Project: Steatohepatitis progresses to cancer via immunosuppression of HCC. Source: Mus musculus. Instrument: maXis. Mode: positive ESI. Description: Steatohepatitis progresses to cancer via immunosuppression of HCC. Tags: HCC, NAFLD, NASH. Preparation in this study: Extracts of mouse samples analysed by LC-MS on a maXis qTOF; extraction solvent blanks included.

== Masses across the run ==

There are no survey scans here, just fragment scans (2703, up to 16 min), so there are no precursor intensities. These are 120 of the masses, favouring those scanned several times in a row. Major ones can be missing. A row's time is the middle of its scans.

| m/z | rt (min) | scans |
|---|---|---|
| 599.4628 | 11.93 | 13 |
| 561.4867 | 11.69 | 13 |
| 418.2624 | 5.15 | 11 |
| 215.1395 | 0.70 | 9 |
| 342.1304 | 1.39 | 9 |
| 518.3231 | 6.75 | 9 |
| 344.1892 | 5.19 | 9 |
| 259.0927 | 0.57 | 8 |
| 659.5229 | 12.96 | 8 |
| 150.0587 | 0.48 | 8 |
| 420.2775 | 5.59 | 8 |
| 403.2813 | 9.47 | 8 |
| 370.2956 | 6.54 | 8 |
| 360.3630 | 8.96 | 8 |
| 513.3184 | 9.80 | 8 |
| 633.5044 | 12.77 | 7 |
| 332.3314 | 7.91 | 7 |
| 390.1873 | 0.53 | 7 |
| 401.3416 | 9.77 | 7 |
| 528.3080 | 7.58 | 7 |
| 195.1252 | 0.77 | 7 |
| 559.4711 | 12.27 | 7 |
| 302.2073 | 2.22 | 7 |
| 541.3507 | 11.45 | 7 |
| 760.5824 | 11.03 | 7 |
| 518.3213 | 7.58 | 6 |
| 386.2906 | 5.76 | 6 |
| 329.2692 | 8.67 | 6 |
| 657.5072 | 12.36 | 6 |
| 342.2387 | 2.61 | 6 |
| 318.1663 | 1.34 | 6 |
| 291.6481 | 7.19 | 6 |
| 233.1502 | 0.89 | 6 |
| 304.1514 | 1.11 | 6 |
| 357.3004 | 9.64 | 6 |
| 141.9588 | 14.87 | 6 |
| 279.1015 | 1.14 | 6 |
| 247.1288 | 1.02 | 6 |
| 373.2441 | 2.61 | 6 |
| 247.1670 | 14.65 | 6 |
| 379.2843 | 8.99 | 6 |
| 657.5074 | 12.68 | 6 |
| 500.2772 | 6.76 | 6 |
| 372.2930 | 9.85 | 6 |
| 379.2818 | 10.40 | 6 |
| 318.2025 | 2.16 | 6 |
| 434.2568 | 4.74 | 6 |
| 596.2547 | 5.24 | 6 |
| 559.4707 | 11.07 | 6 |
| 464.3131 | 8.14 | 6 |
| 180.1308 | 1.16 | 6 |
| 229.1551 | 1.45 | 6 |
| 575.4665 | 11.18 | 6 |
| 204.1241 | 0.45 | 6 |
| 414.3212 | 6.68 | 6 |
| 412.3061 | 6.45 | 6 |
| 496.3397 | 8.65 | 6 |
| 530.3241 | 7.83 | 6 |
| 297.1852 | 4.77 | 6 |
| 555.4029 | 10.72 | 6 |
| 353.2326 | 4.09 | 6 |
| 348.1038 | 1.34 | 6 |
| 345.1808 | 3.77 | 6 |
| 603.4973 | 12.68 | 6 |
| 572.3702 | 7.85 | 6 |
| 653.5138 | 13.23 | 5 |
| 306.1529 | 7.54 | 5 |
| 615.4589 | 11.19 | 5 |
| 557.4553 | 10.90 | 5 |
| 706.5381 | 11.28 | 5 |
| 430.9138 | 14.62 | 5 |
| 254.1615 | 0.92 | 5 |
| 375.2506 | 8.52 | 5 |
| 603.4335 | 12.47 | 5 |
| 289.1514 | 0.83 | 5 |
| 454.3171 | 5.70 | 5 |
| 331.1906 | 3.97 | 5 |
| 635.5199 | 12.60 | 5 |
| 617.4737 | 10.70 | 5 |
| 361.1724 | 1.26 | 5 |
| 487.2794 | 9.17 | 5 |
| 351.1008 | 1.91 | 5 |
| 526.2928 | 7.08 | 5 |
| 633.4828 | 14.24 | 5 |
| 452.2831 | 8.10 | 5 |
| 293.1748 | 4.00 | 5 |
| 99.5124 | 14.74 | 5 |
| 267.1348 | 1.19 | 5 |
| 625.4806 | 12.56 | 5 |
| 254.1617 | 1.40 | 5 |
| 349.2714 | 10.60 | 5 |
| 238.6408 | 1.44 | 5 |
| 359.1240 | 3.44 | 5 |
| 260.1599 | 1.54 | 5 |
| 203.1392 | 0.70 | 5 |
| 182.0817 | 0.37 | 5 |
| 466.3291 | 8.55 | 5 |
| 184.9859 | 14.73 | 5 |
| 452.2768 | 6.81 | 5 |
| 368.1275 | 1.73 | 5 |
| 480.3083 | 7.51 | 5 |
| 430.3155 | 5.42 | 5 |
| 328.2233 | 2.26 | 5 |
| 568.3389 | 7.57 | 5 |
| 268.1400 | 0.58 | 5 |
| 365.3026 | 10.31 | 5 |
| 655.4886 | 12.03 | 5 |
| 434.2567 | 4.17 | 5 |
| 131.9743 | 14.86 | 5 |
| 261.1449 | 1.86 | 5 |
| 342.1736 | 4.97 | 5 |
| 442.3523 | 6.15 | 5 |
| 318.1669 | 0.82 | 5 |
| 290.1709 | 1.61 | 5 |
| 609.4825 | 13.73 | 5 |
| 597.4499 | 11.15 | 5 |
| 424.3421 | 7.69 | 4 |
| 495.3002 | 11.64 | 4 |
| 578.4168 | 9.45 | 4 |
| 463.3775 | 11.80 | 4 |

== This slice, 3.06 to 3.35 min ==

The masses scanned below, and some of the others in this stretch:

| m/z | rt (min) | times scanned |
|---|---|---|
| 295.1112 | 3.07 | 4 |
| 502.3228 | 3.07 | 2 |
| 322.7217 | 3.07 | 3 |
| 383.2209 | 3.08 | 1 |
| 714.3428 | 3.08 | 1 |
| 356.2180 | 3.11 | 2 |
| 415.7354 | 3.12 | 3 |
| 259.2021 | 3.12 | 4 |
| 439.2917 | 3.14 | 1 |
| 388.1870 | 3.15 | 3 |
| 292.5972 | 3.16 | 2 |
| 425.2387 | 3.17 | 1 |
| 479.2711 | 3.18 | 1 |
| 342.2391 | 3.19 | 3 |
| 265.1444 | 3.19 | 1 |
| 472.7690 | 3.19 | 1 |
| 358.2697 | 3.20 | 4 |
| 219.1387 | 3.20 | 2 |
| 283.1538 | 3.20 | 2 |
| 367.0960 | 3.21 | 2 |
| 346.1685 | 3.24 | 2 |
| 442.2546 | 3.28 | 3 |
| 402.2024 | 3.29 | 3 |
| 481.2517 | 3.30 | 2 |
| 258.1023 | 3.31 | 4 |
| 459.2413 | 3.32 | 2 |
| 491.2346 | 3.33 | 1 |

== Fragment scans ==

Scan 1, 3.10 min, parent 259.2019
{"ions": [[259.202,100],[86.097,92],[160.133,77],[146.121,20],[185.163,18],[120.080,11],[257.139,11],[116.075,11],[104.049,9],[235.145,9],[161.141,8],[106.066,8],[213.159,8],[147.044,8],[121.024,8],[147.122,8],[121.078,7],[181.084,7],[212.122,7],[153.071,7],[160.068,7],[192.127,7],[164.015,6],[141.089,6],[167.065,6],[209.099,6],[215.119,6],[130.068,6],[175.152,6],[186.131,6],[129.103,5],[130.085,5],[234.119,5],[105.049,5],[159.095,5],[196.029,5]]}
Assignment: Ion C13H27N2O3+, likely [M+H]+ of C13H26N2O3; structure open.
Assigned peaks:
- 86.097 = C5H12N+
- 104.049 = C7H6N+
- 106.066 = C7H8N+
- 120.080 = C8H10N+
- 129.103 = C6H13N2O+
- 130.085 = C6H12NO2+
- 160.133 = C8H18NO2+
- 213.159 = C11H21N2O2+
- 259.202 = C13H27N2O3+ (precursor)
Structure candidates for C13H26N2O3 [M+H]+, most likely first:
- CCC(C)C(NC(=O)C(N)CC(C)C)C(=O)OC (in silico): 4%
- Leu-leu-ome, COC(=O)C(CC(C)C)NC(=O)C(N)CC(C)C: 3%
- CCCCCC(N)C(=O)NC(C(=O)O)C(C)CC (in silico): 3%
- not listed: 90%

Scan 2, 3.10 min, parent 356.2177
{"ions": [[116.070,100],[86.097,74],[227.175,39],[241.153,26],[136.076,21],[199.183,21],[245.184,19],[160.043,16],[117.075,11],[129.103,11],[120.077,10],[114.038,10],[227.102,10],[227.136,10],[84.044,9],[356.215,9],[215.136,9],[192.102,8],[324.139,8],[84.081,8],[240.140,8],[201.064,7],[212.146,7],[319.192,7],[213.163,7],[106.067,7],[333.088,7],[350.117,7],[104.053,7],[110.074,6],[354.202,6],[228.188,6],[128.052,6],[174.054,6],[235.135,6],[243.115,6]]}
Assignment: Best ion formula, uncertain: C17H30N3O5+.
Assigned peaks:
- 84.044 = C4H6NO+
- 84.081 = C5H10N+
- 86.097 = C5H12N+
- 116.070 = C5H10NO2+
- 120.077 = C3H10N3O2+
- 129.103 = C6H13N2O+
- 136.076 = C8H10NO+
- 174.054 = C10H8NO2+
- 192.102 = C11H14NO2+
- 213.163 = C16H21+
- 227.102 = C10H15N2O4+
- 227.175 = C12H23N2O2+
- 240.140 = C16H18NO+
- 241.153 = C12H21N2O3+
- 243.115 = C14H15N2O2+
- 245.184 = C12H25N2O3+
- 356.215 = C17H30N3O5+ (precursor)

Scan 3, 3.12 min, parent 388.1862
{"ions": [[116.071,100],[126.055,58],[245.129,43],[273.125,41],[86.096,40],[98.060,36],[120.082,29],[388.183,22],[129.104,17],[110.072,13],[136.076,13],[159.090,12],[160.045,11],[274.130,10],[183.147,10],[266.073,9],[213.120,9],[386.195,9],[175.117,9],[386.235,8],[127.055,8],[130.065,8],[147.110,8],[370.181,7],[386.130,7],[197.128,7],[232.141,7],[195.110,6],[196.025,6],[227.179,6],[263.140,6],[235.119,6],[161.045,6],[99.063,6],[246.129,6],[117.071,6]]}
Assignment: Best ion formula, uncertain: C20H26N3O5+.
Assigned peaks:
- 86.096 = C5H12N+
- 98.060 = C5H8NO+
- 116.071 = C5H10NO2+
- 117.071 = C9H9+
- 120.082 = C8H10N+
- 126.055 = C6H8NO2+
- 127.055 = C10H7+
- 130.065 = C9H8N+
- 136.076 = C8H10NO+
- 159.090 = C10H11N2+
- 161.045 = C6H9O5+
- 196.025 = C8H6NO5+
- 197.128 = C10H17N2O2+
- 227.179 = C17H23+
- 245.129 = C14H17N2O2+
- 246.129 = C18H16N+
- 273.125 = C15H17N2O3+
- 388.183 = C20H26N3O5+ (precursor)
Structure candidates for C20H25N3O5 [M+H]+, most likely first:
- O=C1CCN(C(=O)NC(Cc2ccccc2)C(=O)N2CCCC2C(=O)O)CC1: 10%
- CC1NC(=O)C(C)OC(=O)C2CCCN2C(=O)C(Cc2ccccc2)NC1=O (in silico): 5%
- not listed: 85%

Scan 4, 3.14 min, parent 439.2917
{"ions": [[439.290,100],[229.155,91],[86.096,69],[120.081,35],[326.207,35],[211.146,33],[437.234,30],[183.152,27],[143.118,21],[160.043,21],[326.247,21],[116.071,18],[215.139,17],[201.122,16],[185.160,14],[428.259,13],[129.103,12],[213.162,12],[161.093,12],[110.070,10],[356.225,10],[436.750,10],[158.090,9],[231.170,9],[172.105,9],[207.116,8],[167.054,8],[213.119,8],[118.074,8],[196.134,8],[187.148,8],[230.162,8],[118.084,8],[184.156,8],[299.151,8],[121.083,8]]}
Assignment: Ion C22H39N4O5+, likely [M+H]+ of C22H38N4O5; structure open. A better scan would help confirm this.
Assigned peaks:
- 86.096 = C5H12N+
- 110.070 = C5H8N3+
- 116.071 = C5H10NO2+
- 120.081 = C8H10N+
- 129.103 = C6H13N2O+
- 143.118 = C7H15N2O+
- 161.093 = C6H13N2O3+
- 187.148 = C14H19+
- 196.134 = C11H18NO2+
- 201.122 = C9H17N2O3+
- 207.116 = C16H15+
- 211.146 = C16H19+
- 213.119 = C5H17N4O5+
- 215.139 = C10H19N2O3+
- 229.155 = C11H21N2O3+
- 231.170 = C11H23N2O3+
- 326.207 = C16H28N3O4+
- 439.290 = C22H39N4O5+ (precursor)
Structure candidates for C22H38N4O5 [M+H]+, most likely first:
- CCC(C)C(N)C(=O)N1CCCC1C(=O)NC(CC(C)C)C(=O)N1CCCC1C(=O)O (in silico): 6%
- CC(C)CC(N)C(=O)N1CCCC1C(=O)NC(CC(C)C)C(=O)N1CCCC1C(=O)O (in silico): 6%
- CCC(C)C(NC(=O)C1CCCN1C(=O)C(N)CC(C)C)C(=O)N1CCCC1C(=O)O (in silico): 4%
- not listed: 84%

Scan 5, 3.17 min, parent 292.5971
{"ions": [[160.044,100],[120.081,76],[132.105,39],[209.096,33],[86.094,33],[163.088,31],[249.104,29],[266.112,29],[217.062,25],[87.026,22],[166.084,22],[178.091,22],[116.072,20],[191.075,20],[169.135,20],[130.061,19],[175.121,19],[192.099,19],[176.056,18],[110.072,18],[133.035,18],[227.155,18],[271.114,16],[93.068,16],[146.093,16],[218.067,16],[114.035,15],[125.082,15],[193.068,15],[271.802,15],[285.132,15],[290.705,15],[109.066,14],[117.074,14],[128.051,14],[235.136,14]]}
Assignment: No formula scored well. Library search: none.

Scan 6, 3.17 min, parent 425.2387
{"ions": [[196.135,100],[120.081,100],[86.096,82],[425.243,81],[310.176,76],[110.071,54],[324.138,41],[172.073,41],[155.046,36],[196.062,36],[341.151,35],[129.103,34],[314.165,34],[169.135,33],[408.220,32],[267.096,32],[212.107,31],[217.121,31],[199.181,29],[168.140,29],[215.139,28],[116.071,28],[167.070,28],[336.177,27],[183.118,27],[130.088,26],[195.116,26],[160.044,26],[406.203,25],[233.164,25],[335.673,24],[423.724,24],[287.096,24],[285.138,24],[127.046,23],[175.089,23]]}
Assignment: Best ion formula, uncertain: C20H33N4O6+. A better scan would help confirm this.
Assigned peaks:
- 86.096 = C5H12N+
- 110.071 = C5H8N3+
- 116.071 = C5H10NO2+
- 120.081 = C8H10N+
- 129.103 = C6H13N2O+
- 155.046 = C6H7N2O3+
- 167.070 = C9H11O3+
- 168.140 = C10H18NO+
- 183.118 = C14H15+
- 195.116 = C15H15+
- 196.062 = C9H10NO4+
- 196.135 = C11H18NO2+
- 199.181 = C11H23N2O+
- 212.107 = C14H14NO+
- 215.139 = C10H19N2O3+
- 217.121 = C14H17O2+
- 233.164 = C14H21N2O+
- 267.096 = C12H15N2O5+
- 287.096 = C10H15N4O6+
- 310.176 = C15H24N3O4+
- 336.177 = C18H26NO5+
- 425.243 = C20H33N4O6+ (precursor)

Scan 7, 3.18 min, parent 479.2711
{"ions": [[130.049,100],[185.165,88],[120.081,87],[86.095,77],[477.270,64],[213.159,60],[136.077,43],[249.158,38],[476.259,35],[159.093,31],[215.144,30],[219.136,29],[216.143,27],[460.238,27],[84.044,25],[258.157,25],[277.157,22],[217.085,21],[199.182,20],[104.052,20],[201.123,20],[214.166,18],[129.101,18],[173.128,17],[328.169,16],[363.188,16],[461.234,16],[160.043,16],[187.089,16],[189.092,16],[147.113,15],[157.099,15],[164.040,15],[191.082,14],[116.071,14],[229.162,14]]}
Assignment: Small ions: 120.081 C8H10N+, 116.071 C5H10NO2+, 86.095 C5H12N+. Commonly read as 120.081 (phenylalanine immonium), 86.095 (leucine or isoleucine immonium), though other structures fit. No formula scored well. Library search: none.

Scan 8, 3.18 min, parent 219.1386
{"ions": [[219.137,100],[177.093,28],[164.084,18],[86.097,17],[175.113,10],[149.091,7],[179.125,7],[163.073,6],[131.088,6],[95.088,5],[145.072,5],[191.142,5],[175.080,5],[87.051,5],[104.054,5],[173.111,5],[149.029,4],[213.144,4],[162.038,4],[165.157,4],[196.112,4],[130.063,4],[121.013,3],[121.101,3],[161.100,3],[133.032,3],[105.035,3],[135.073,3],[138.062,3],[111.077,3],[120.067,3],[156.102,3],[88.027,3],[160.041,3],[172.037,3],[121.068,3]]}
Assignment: Neutral losses: CO to 191.142, C3H6 to 177.093. Small ions: 86.097 C5H12N+. Commonly read as 86.097 (leucine or isoleucine immonium), though other structures fit. No formula scored well. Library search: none.

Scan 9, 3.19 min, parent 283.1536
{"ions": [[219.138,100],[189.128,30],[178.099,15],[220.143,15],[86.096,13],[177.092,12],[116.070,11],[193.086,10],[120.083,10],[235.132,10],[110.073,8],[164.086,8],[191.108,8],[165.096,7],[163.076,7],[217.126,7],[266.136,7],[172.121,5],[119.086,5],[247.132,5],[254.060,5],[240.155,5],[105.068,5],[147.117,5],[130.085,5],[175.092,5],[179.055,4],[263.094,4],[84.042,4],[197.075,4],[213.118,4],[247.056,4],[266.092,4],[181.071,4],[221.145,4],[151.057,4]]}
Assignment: Neutral losses: CH2O2 + H2O to 219.138. Small ions: 116.070 C5H10NO2+, 86.096 C5H12N+. No formula scored well. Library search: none.

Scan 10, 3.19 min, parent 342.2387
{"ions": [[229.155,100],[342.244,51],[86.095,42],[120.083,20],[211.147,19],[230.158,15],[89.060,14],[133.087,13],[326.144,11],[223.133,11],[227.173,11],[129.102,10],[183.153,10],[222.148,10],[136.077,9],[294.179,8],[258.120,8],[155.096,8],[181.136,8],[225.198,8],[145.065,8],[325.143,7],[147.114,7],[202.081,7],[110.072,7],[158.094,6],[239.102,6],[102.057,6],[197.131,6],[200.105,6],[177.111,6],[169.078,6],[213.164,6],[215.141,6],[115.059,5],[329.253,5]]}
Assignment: Small ions: 89.060 C4H9O2+, 86.095 C5H12N+. Commonly read as 86.095 (leucine or isoleucine immonium), though other structures fit. Formula candidates: C17H32N3O4+ 0.20. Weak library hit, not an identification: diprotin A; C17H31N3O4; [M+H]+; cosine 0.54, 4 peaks.

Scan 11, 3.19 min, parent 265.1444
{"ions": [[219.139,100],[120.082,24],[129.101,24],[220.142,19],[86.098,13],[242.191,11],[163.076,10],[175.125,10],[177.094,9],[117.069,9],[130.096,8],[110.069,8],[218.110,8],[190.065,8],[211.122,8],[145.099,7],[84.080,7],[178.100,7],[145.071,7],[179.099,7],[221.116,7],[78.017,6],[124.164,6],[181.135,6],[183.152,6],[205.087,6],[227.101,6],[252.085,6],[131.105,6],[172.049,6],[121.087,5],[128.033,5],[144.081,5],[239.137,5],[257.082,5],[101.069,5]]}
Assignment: Neutral losses: CH2O2 to 219.139. Small ions: 144.081 C10H10N+, 130.096 C5H12N3O+, 86.098 C5H12N+, 84.080 C5H10N+. No formula scored well. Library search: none.

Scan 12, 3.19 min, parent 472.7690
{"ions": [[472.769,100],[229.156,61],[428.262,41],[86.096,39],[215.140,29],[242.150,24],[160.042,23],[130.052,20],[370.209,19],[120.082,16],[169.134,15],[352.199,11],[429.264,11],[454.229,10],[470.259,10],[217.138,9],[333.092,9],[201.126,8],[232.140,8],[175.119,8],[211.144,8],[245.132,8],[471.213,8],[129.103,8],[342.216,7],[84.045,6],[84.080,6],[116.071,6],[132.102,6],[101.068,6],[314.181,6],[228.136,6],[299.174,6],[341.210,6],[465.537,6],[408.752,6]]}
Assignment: Small ions: 116.071 C5H10NO2+, 86.096 C5H12N+, 84.080 C5H10N+, 84.045 C4H6NO+. Commonly read as 86.096 (leucine or isoleucine immonium), though other structures fit. No formula scored well. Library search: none.

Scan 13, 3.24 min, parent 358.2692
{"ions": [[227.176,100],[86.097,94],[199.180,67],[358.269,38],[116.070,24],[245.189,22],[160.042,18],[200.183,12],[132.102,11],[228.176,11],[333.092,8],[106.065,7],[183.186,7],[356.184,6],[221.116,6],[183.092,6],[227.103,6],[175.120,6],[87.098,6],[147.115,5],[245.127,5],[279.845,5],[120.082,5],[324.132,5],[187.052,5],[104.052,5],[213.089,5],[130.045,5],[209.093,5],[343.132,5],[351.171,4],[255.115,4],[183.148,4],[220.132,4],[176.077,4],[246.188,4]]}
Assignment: Ion C18H36N3O4+, likely [M+H]+ of C18H35N3O4; structure open.
Assigned peaks:
- 86.097 = C5H12N+
- 106.065 = C7H8N+
- 116.070 = C5H10NO2+
- 120.082 = C8H10N+
- 132.102 = C6H14NO2+
- 147.115 = C11H15+
- 183.092 = C12H11N2+
- 183.148 = C10H19N2O+
- 183.186 = C11H23N2+
- 199.180 = C11H23N2O+
- 227.176 = C12H23N2O2+
- 245.189 = C17H25O+
- 358.269 = C18H36N3O4+ (precursor)
Structure candidates for C18H35N3O4 [M+H]+, most likely first:
- Leu-leu-leu, CC(C)CC(N)C(=O)NC(CC(C)C)C(=O)NC(CC(C)C)C(=O)O: 14%
- Ile-Ile-Ile, CCC(C)C(N)C(=O)NC(C(=O)NC(C(=O)O)C(C)CC)C(C)CC: 4%
- Ile-Leu-Leu, CCC(C)C(N)C(=O)NC(CC(C)C)C(=O)NC(CC(C)C)C(=O)O: 3%
- Leu-Ile-Leu, CCC(C)C(NC(=O)C(N)CC(C)C)C(=O)NC(CC(C)C)C(=O)O: 3%
- not listed: 76%

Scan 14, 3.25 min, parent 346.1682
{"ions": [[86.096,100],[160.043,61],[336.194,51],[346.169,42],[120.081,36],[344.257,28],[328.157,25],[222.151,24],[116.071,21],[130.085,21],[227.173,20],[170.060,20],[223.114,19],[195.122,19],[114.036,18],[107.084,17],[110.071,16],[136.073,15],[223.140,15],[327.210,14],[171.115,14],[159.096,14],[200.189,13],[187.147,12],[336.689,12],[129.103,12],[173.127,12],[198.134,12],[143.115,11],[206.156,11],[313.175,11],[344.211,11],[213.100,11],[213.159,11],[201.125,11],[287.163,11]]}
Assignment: Neutral losses: H2O to 328.157. Small ions: 129.103 C6H13N2O+, 120.081 C8H10N+, 116.071 C5H10NO2+, 86.096 C5H12N+. Commonly read as 120.081 (phenylalanine immonium), 86.096 (leucine or isoleucine immonium), though other structures fit. No formula scored well. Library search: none.

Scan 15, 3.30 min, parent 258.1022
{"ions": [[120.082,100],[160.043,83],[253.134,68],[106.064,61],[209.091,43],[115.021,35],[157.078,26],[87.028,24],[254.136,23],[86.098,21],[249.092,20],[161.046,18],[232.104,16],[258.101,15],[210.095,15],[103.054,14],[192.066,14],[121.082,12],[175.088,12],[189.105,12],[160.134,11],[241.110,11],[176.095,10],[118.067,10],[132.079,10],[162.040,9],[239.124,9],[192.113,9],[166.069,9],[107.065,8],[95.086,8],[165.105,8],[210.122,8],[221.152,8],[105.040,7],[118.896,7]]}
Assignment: Small ions: 95.086 C7H11+, 86.098 C5H12N+. Commonly read as 86.098 (leucine or isoleucine immonium), though other structures fit. No formula scored well. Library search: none.

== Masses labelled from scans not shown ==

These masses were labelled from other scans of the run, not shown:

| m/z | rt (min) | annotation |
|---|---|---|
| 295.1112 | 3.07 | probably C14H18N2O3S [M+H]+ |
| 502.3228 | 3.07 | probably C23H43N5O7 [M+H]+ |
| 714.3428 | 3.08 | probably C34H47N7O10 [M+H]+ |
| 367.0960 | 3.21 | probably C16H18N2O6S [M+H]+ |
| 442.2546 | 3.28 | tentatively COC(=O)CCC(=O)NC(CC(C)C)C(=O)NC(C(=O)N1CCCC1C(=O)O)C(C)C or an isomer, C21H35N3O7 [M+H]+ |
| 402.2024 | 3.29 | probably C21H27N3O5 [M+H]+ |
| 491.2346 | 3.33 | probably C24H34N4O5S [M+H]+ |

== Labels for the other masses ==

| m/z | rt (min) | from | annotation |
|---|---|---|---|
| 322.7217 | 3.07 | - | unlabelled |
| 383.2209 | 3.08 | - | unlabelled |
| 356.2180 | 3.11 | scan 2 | tentatively C17H30N3O5+ |
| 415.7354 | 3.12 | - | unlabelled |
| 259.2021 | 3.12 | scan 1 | probably C13H26N2O3 [M+H]+ |
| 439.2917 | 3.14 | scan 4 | probably C22H38N4O5 [M+H]+ |
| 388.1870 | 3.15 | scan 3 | tentatively C20H26N3O5+ |
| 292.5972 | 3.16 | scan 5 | unlabelled |
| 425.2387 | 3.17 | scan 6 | tentatively C20H33N4O6+ |
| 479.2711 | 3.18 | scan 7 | unlabelled |
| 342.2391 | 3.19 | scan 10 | unlabelled |
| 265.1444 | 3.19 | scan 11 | unlabelled |
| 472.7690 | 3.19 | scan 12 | unlabelled |
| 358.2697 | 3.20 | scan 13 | probably C18H35N3O4 [M+H]+ |
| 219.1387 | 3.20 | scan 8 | unlabelled |
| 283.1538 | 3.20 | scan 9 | unlabelled |
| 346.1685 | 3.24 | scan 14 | unlabelled |
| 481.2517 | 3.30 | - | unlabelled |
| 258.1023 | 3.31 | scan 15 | unlabelled |
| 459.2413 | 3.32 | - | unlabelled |